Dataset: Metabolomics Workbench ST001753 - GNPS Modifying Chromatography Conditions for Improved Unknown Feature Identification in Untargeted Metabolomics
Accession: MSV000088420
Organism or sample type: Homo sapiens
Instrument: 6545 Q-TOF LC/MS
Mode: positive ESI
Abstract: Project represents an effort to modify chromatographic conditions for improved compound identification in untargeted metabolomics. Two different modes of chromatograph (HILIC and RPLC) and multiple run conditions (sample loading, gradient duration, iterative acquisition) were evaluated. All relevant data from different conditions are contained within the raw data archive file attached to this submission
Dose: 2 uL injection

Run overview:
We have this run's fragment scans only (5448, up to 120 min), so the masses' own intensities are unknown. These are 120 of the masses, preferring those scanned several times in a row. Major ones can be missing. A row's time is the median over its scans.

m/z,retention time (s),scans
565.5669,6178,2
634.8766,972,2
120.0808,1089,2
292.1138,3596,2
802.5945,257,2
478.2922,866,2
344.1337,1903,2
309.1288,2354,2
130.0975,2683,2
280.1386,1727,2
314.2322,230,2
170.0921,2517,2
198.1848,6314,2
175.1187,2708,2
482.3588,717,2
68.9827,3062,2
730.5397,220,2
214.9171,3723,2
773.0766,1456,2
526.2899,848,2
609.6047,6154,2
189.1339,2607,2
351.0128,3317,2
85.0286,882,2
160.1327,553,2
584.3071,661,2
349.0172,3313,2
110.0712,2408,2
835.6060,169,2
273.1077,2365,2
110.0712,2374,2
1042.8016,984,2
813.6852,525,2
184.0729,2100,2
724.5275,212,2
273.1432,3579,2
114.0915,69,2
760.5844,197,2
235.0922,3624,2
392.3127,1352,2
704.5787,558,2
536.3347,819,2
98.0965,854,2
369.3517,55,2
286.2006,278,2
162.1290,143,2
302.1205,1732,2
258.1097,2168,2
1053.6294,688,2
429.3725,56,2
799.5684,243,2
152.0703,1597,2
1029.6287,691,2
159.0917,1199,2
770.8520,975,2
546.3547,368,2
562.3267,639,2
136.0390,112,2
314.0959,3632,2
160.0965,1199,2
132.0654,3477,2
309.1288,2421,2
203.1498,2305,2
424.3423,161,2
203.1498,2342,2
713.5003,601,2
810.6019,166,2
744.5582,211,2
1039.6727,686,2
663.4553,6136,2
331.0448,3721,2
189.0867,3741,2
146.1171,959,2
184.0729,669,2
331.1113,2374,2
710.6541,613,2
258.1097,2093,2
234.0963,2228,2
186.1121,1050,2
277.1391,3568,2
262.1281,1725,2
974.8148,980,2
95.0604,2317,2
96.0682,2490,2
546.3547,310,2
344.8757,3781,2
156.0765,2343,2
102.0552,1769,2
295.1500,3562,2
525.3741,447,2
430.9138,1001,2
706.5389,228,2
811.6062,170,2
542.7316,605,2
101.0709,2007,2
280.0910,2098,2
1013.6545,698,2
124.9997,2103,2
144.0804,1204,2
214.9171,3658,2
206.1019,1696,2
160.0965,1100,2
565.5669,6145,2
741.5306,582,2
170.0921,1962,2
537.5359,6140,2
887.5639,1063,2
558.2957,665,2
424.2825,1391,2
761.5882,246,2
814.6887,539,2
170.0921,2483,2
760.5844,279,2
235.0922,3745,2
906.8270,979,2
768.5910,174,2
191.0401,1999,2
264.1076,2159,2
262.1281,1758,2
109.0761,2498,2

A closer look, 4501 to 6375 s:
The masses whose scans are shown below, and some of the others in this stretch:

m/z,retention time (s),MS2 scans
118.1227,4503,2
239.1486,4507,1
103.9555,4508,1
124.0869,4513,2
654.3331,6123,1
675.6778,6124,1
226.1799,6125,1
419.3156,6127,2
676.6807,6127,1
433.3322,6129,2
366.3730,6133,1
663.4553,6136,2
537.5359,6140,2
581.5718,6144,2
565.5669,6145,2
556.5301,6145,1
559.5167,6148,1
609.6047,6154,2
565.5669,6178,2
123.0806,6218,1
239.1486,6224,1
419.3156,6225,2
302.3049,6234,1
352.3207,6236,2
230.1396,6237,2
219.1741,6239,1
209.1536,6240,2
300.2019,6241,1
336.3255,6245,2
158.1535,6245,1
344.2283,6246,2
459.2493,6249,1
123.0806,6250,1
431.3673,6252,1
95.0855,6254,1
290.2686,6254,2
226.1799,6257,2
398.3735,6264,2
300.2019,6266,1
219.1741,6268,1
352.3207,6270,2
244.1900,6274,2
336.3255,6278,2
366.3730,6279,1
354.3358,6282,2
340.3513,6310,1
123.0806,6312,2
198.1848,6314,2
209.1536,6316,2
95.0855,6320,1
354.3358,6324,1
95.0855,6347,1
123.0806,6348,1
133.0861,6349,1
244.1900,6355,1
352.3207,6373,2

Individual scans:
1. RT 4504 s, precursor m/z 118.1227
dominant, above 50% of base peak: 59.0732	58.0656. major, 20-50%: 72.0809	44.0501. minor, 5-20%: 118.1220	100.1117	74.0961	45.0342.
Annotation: [M+H]+ of C6H15NO, probably N,N-Diethylethanolamine, CCN(CC)CCO. Class: Organonitrogen compounds.
Ranked candidates for C6H15NO [M+H]+:
0.80 N,N-Diethylethanolamine, CCN(CC)CCO
0.20 other
Annotated peaks:
m/z 118.1220 C6H16NO+ (precursor)
m/z 100.1117 C6H14N+
m/z 74.0961 C4H12N+
m/z 72.0809 C4H10N+
m/z 58.0656 C3H8N+
m/z 45.0342 C2H5O+
m/z 44.0501 C2H6N+

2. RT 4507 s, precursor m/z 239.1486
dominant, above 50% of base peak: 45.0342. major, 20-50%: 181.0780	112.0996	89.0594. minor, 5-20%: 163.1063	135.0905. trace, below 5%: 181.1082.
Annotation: Likely formula C10H22O6 ([M+H]+, ion C10H23O6+). A better scan would help confirm this.
Ranked candidates for C10H22O6 [M+H]+:
0.46 pentaethylene glycol, OCCOCCOCCOCCOCCO
0.54 other
Annotated peaks:
m/z 89.0594 C4H9O2+
m/z 45.0342 C2H5O+

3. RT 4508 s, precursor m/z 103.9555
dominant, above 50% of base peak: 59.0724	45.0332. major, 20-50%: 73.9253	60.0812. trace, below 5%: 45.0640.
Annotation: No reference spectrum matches. No formula scored well.

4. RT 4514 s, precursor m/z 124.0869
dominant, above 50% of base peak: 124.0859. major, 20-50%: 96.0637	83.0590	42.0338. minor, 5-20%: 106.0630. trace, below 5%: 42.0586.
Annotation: The ion is C6H10N3+. A better scan would help confirm this.

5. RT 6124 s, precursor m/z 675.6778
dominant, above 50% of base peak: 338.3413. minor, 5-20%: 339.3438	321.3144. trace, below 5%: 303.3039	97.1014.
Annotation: The ion is C44H87N2O2+. Class: Fatty Acyls.
Annotated peaks:
m/z 338.3413 C22H44NO+
m/z 321.3144 C22H41O+

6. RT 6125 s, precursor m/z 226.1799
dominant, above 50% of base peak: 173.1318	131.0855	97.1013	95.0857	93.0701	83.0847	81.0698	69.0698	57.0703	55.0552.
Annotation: The ion is C13H24NO2+.
Annotated peaks:
m/z 173.1318 C13H17+
m/z 131.0855 C10H11+
m/z 97.1013 C7H13+
m/z 95.0857 C7H11+
m/z 93.0701 C7H9+
m/z 83.0847 C6H11+
m/z 81.0698 C6H9+
m/z 69.0698 C5H9+
m/z 57.0703 C4H9+

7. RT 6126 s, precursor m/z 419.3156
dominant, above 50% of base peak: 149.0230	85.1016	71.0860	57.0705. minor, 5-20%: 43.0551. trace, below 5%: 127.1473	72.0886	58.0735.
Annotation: Putatively Bis(3,5,5-trimethylhexyl) phthalate (C26H42O4, [M+H]+): CC(CCOC(=O)c1ccccc1C(=O)OCCC(C)CC(C)(C)C)CC(C)(C)C Could also be Maxacalcitol (C=C1C(=CC=C2CCCC3(C)C2CCC3C(C)OCCC(C)(C)O)CC(O)CC1O).
Annotated peaks:
m/z 149.0230 C8H5O3+
m/z 127.1473 C9H19+
m/z 85.1016 C6H13+
m/z 71.0860 C5H11+
m/z 57.0705 C4H9+
m/z 43.0551 C3H7+

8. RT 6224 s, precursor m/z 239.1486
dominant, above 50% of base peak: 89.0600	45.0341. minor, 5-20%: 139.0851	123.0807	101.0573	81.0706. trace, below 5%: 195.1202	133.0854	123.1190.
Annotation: [M+H]+ of C10H22O6; probably pentaethylene glycol, OCCOCCOCCOCCOCCO or a near isomer. Class: Organooxygen compounds.
Ranked candidates for C10H22O6 [M+H]+:
0.32 pentaethylene glycol, OCCOCCOCCOCCOCCO
0.68 other
Annotated peaks:
m/z 123.0807 C8H11O+
m/z 89.0600 C4H9O2+
m/z 81.0706 C6H9+
m/z 45.0341 C2H5O+

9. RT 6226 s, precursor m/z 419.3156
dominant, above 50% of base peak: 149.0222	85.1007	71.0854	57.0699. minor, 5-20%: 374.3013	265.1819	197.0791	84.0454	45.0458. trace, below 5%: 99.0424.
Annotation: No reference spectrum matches. No formula scored well. Small ions: 85.1007 C6H13+, 71.0854 C5H11+, 57.0699 C4H9+.

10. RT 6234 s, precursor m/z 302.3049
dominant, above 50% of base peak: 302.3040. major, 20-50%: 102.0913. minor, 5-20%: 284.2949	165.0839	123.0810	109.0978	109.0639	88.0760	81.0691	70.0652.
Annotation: Likely formula C18H39NO2 ([M+H]+, ion C18H40NO2+).
Ranked candidates for C18H39NO2 [M+H]+:
0.13 2,2'-(Tetradecylimino)diethanol, CCCCCCCCCCCCCCN(CCO)CCO
0.87 other
Annotated peaks:
m/z 302.3040 C18H40NO2+ (precursor)
m/z 284.2949 C18H38NO+
m/z 102.0913 C5H12NO+
m/z 88.0760 C4H10NO+
m/z 81.0691 C6H9+
m/z 70.0652 C4H8N+

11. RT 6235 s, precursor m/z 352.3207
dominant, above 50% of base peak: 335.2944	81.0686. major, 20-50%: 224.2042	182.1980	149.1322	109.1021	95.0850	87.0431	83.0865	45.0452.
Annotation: The ion is C22H42NO2+.

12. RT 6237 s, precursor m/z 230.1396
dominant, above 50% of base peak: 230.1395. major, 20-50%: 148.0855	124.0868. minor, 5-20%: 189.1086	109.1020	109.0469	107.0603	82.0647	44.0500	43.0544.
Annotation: The ion is C12H16N5+. A better scan would help confirm this.

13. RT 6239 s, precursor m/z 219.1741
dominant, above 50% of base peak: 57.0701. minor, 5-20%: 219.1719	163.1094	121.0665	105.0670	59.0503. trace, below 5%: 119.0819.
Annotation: The ion is C15H23O+. A better scan would help confirm this.
Ranked candidates for C15H22O [M+H]+:
0.16 C=C1C=C(C(C)(C)C)C(=O)C(C(C)(C)C)=C1
0.04 3,5-Di-tert-butylbenzaldehyde, CC(C)(C)c1cc(C=O)cc(C(C)(C)C)c1
0.80 other
Annotated peaks:
m/z 219.1719 C15H23O+ (precursor)
m/z 57.0701 C4H9+

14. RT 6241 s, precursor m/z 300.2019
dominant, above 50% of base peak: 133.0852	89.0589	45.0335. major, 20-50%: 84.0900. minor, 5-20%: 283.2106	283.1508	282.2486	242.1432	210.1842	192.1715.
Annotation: [M+NH4]+ of C12H26O7, probably Hexaethylene glycol, OCCOCCOCCOCCOCCOCCO.
Ranked candidates for C12H26O7 [M+NH4]+:
0.87 Hexaethylene glycol, OCCOCCOCCOCCOCCOCCO
0.13 other
Annotated peaks:
m/z 133.0852 C6H13O3+
m/z 89.0589 C4H9O2+
m/z 45.0335 C2H5O+

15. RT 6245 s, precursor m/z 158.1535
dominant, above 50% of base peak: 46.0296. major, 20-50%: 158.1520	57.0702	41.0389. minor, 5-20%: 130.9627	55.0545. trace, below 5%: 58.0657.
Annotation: Likely formula C9H19NO ([M+H]+, ion C9H20NO+). Class: Carboxylic acids and derivatives.
Annotated peaks:
m/z 158.1520 C9H20NO+ (precursor)
m/z 58.0657 C3H8N+
m/z 57.0702 C4H9+
m/z 55.0545 C4H7+
m/z 46.0296 CH4NO+
m/z 41.0389 C3H5+

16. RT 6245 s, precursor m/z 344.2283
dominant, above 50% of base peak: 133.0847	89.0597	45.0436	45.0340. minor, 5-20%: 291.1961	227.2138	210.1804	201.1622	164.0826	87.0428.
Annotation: [M+NH4]+ of C14H30O8; best candidate, uncertain: heptaethylene glycol, OCCOCCOCCOCCOCCOCCOCCO. A better scan would help confirm this.
Ranked candidates for C14H30O8 [M+NH4]+:
0.52 heptaethylene glycol, OCCOCCOCCOCCOCCOCCOCCO
0.48 other
Annotated peaks:
m/z 164.0826 C10H12O2+•
m/z 133.0847 C6H13O3+
m/z 89.0597 C4H9O2+
m/z 45.0340 C2H5O+

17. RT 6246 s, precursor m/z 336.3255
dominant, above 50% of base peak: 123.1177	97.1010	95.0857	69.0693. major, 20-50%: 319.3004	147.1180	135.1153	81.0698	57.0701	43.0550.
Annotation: Ion formula probably C22H42NO+.
Annotated peaks:
m/z 319.3004 C22H39O+
m/z 97.1010 C7H13+
m/z 95.0857 C7H11+
m/z 81.0698 C6H9+
m/z 69.0693 C5H9+
m/z 57.0701 C4H9+
m/z 43.0550 C3H7+

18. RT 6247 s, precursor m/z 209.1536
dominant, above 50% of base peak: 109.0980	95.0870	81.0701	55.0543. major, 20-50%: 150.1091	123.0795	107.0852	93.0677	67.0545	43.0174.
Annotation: The ion is C13H21O2+.
Annotated peaks:
m/z 123.0795 C8H11O+
m/z 107.0852 C8H11+
m/z 81.0701 C6H9+
m/z 67.0545 C5H7+
m/z 55.0543 C4H7+
m/z 43.0174 C2H3O+

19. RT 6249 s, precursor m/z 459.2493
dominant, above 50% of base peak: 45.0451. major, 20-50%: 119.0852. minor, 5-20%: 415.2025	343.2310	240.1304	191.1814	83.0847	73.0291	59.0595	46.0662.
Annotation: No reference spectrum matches. No formula scored well. Small ions: 119.0852 C9H11+, 83.0847 C6H11+, 73.0291 C3H5O2+, 59.0595 C2H7N2+.

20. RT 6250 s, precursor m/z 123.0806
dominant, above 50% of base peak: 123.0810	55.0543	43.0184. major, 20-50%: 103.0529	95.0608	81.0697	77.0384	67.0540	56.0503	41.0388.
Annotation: Likely formula C8H10O ([M+H]+, ion C8H11O+).
Ranked candidates for C8H10O [M+H]+:
0.22 2,3-dimethylphenol, Cc1cccc(O)c1C
0.13 3,4-Xylenol, Cc1ccc(O)cc1C
0.10 2,6-Xylenol, Cc1cccc(C)c1O
0.09 2,4-dimethylphenol, Cc1ccc(O)c(C)c1
0.46 other
Annotated peaks:
m/z 123.0810 C8H11O+ (precursor)
m/z 81.0697 C6H9+
m/z 77.0384 C6H5+
m/z 67.0540 C5H7+
m/z 55.0543 C4H7+
m/z 43.0184 C2H3O+
m/z 41.0388 C3H5+

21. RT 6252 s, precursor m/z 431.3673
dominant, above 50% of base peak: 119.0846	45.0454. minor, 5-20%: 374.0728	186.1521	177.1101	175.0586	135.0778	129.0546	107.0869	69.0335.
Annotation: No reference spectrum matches. No formula scored well. Small ions: 129.0546 C6H9O3+, 119.0846 C9H11+.

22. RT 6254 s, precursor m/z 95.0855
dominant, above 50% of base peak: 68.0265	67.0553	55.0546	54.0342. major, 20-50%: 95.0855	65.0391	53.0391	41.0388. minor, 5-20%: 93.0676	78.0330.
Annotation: The ion is C7H11+. A better scan would help confirm this.

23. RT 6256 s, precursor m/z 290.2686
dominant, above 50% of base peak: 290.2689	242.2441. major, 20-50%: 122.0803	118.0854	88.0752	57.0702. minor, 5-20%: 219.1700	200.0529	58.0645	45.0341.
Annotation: Likely formula C16H35NO3 ([M+H]+, ion C16H36NO3+).
Annotated peaks:
m/z 290.2689 C16H36NO3+ (precursor)
m/z 122.0803 C4H12NO3+
m/z 118.0854 C5H12NO2+
m/z 88.0752 C4H10NO+
m/z 58.0645 C3H8N+
m/z 57.0702 C4H9+
m/z 45.0341 C2H5O+

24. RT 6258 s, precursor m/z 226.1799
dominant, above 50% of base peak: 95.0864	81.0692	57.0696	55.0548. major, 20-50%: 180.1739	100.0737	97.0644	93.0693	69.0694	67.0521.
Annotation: The ion is C13H24NO2+.
Annotated peaks:
m/z 180.1739 C12H22N+
m/z 97.0644 C6H9O+
m/z 93.0693 C7H9+
m/z 81.0692 C6H9+
m/z 69.0694 C5H9+
m/z 57.0696 C4H9+
m/z 55.0548 C4H7+

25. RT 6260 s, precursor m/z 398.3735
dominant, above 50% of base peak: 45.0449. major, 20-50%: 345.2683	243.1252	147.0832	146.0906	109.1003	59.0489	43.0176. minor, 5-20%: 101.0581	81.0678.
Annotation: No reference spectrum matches. No formula scored well. Small ions: 109.1003 C8H13+, 59.0489 C3H7O+, 43.0176 C2H3O+.

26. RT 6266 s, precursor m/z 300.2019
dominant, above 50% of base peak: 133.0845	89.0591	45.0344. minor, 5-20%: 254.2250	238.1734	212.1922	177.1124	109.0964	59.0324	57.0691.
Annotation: [M+NH4]+ of C12H26O7, probably Hexaethylene glycol, OCCOCCOCCOCCOCCOCCO.
Ranked candidates for C12H26O7 [M+NH4]+:
0.88 Hexaethylene glycol, OCCOCCOCCOCCOCCOCCO
0.12 other
Annotated peaks:
m/z 89.0591 C4H9O2+
m/z 57.0691 C4H9+
m/z 45.0344 C2H5O+

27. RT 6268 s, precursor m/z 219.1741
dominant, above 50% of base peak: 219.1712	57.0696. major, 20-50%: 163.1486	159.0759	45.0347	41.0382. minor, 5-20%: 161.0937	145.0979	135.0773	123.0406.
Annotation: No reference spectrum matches. No formula scored well. Small ions: 163.1486 C12H19+, 57.0696 C4H9+, 41.0382 C3H5+.

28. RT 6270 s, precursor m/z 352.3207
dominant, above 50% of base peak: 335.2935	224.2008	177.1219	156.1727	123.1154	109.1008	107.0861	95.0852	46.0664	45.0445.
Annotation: The ion is C22H42NO2+.

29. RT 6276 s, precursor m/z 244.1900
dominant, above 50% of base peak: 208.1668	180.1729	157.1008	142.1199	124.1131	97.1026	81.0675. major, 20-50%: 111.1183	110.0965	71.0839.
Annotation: Ion formula probably C13H26NO3+.

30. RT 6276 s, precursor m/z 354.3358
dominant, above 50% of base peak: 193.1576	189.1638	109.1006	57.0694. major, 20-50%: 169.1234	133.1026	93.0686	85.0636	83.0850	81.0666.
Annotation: Ion formula probably C22H44NO2+.

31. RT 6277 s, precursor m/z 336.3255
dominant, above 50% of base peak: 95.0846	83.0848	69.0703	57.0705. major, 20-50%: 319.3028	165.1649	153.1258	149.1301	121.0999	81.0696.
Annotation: Tentatively the lipid FA 22:2 amide (C22H41NO, [M+H]+).

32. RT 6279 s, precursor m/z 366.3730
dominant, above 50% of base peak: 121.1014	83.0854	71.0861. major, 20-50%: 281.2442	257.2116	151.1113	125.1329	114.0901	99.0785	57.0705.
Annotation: Tentatively the lipid FA 24:1 amide (C24H47NO, [M+H]+).
Annotated peaks:
m/z 151.1113 C10H15O+
m/z 125.1329 C9H17+
m/z 121.1014 C9H13+
m/z 114.0901 C6H12NO+
m/z 83.0854 C6H11+
m/z 71.0861 C5H11+
m/z 57.0705 C4H9+

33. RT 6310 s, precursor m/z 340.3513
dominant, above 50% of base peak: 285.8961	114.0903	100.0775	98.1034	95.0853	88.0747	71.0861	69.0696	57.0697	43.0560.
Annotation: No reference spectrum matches. No formula scored well. Small ions: 95.0853 C7H11+, 88.0747 C4H10NO+, 71.0861 C5H11+, 69.0696 C5H9+, 57.0697 C4H9+.

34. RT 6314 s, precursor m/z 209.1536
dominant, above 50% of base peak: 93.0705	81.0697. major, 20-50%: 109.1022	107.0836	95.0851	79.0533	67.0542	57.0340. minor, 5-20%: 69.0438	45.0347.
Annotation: The ion is C13H21O2+.
Annotated peaks:
m/z 95.0851 C7H11+
m/z 93.0705 C7H9+
m/z 81.0697 C6H9+
m/z 79.0533 C6H7+
m/z 67.0542 C5H7+
m/z 57.0340 C3H5O+

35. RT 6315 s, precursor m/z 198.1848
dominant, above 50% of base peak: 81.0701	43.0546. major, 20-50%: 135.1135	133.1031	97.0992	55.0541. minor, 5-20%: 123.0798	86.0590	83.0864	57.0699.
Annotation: The ion is C12H24NO+.
Ranked candidates for C12H23NO [M+H]+:
0.10 Azacyclotridecan-2-one, O=C1CCCCCCCCCCCN1
0.03 N-[(E)-dec-2-enyl]acetamide, CCCCCCCC=CCNC(C)=O
0.87 other
Annotated peaks:
m/z 86.0590 C4H8NO+
m/z 81.0701 C6H9+
m/z 57.0699 C4H9+
m/z 55.0541 C4H7+
m/z 43.0546 C3H7+

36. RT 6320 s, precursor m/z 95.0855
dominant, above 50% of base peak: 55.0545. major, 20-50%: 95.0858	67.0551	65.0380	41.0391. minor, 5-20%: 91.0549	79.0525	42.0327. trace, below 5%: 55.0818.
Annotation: The ion is C7H11+.
Annotated peaks:
m/z 95.0858 C7H11+ (precursor)
m/z 67.0551 C5H7+
m/z 65.0380 C5H5+
m/z 55.0545 C4H7+
m/z 41.0391 C3H5+

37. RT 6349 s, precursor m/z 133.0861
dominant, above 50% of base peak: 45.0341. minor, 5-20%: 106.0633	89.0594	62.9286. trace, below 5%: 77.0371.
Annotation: The ion is C6H13O3+. May be an in-source fragment.
Annotated peaks:
m/z 89.0594 C4H9O2+
m/z 45.0341 C2H5O+

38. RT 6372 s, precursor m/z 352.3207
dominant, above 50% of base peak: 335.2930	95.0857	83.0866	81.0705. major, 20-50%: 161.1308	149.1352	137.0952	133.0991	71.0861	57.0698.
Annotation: The ion is C22H42NO2+.
Annotated peaks:
m/z 335.2930 C22H39O2+
m/z 137.0952 C9H13O+
m/z 95.0857 C7H11+
m/z 81.0705 C6H9+
m/z 71.0861 C5H11+
m/z 57.0698 C4H9+

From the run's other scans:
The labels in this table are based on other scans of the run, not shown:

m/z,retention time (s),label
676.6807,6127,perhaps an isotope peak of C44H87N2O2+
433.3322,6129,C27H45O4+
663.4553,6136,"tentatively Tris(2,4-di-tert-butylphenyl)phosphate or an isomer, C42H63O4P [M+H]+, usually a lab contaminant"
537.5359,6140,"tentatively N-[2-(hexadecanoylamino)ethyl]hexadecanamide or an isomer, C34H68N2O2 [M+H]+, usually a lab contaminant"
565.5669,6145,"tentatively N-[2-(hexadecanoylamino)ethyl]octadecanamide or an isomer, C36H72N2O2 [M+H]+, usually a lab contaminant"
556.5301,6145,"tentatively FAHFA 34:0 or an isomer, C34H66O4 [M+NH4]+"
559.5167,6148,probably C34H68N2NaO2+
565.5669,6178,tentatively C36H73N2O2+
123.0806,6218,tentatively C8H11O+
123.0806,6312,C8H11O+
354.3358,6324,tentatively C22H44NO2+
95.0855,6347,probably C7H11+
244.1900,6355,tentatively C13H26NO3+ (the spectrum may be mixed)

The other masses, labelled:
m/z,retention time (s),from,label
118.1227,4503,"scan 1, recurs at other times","likely N,N-Diethylethanolamine, C6H15NO [M+H]+, usually a lab contaminant (perhaps background, or a peak's tail)"
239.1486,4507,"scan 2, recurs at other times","probably C10H22O6 [M+H]+ (perhaps background, or a peak's tail)"
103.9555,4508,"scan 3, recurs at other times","unknown (perhaps background, or a peak's tail)"
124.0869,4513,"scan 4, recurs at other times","probably C6H10N3+ (perhaps background, or a peak's tail)"
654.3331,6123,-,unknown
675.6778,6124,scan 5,C44H87N2O2+
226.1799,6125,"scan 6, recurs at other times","C13H24NO2+ (perhaps background, or a peak's tail)"
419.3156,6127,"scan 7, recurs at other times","putatively Bis(3,5,5-trimethylhexyl) phthalate or an isomer, C26H42O4 [M+H]+, usually a lab contaminant (perhaps background, or a peak's tail)"
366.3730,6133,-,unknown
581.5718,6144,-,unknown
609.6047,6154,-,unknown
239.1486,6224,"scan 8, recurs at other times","likely pentaethylene glycol or an isomer, C10H22O6 [M+H]+, usually a lab contaminant (perhaps background, or a peak's tail)"
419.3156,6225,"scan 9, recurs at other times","unknown (perhaps background, or a peak's tail)"
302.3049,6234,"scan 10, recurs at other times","probably C18H39NO2 [M+H]+ (perhaps background, or a peak's tail)"
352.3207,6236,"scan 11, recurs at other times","probably C22H42NO2+ (perhaps background, or a peak's tail)"
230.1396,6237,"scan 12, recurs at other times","probably C12H16N5+ (perhaps background, or a peak's tail)"
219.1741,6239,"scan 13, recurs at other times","probably C15H23O+ (perhaps background, or a peak's tail)"
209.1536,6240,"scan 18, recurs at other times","C13H21O2+ (perhaps background, or a peak's tail)"
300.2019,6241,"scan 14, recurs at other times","likely Hexaethylene glycol, C12H26O7 [M+NH4]+, usually a lab contaminant (perhaps background, or a peak's tail)"
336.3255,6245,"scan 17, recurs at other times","tentatively C22H42NO+ (perhaps background, or a peak's tail)"
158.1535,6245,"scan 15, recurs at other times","probably C9H19NO [M+H]+ (perhaps background, or a peak's tail)"
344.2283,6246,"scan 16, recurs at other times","tentatively heptaethylene glycol, C14H30O8 [M+NH4]+, usually a lab contaminant (perhaps background, or a peak's tail)"
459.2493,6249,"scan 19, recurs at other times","unknown (perhaps background, or a peak's tail)"
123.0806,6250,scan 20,probably C8H10O [M+H]+
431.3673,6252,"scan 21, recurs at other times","unknown (perhaps background, or a peak's tail)"
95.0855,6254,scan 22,probably C7H11+
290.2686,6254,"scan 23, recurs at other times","probably C16H35NO3 [M+H]+ (perhaps background, or a peak's tail)"
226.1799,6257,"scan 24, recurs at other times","C13H24NO2+ (perhaps background, or a peak's tail)"
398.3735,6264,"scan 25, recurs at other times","unknown (perhaps background, or a peak's tail)"
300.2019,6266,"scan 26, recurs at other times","likely Hexaethylene glycol, C12H26O7 [M+NH4]+, usually a lab contaminant (perhaps background, or a peak's tail)"
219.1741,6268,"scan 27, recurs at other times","unknown (perhaps background, or a peak's tail)"
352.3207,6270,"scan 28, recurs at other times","probably C22H42NO2+ (perhaps background, or a peak's tail)"
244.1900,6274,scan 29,tentatively C13H26NO3+
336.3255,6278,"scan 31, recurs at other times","tentatively FA 22:2 amide, C22H41NO [M+H]+, usually a lab contaminant (perhaps background, or a peak's tail)"
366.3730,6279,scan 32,"tentatively FA 24:1 amide, C24H47NO [M+H]+"
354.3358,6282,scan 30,tentatively C22H44NO2+
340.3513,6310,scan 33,unknown
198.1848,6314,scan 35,C12H24NO+
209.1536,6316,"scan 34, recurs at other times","C13H21O2+ (perhaps background, or a peak's tail)"
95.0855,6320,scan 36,C7H11+
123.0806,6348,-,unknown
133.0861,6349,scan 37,C6H13O3+
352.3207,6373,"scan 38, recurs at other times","C22H42NO2+ (perhaps background, or a peak's tail)"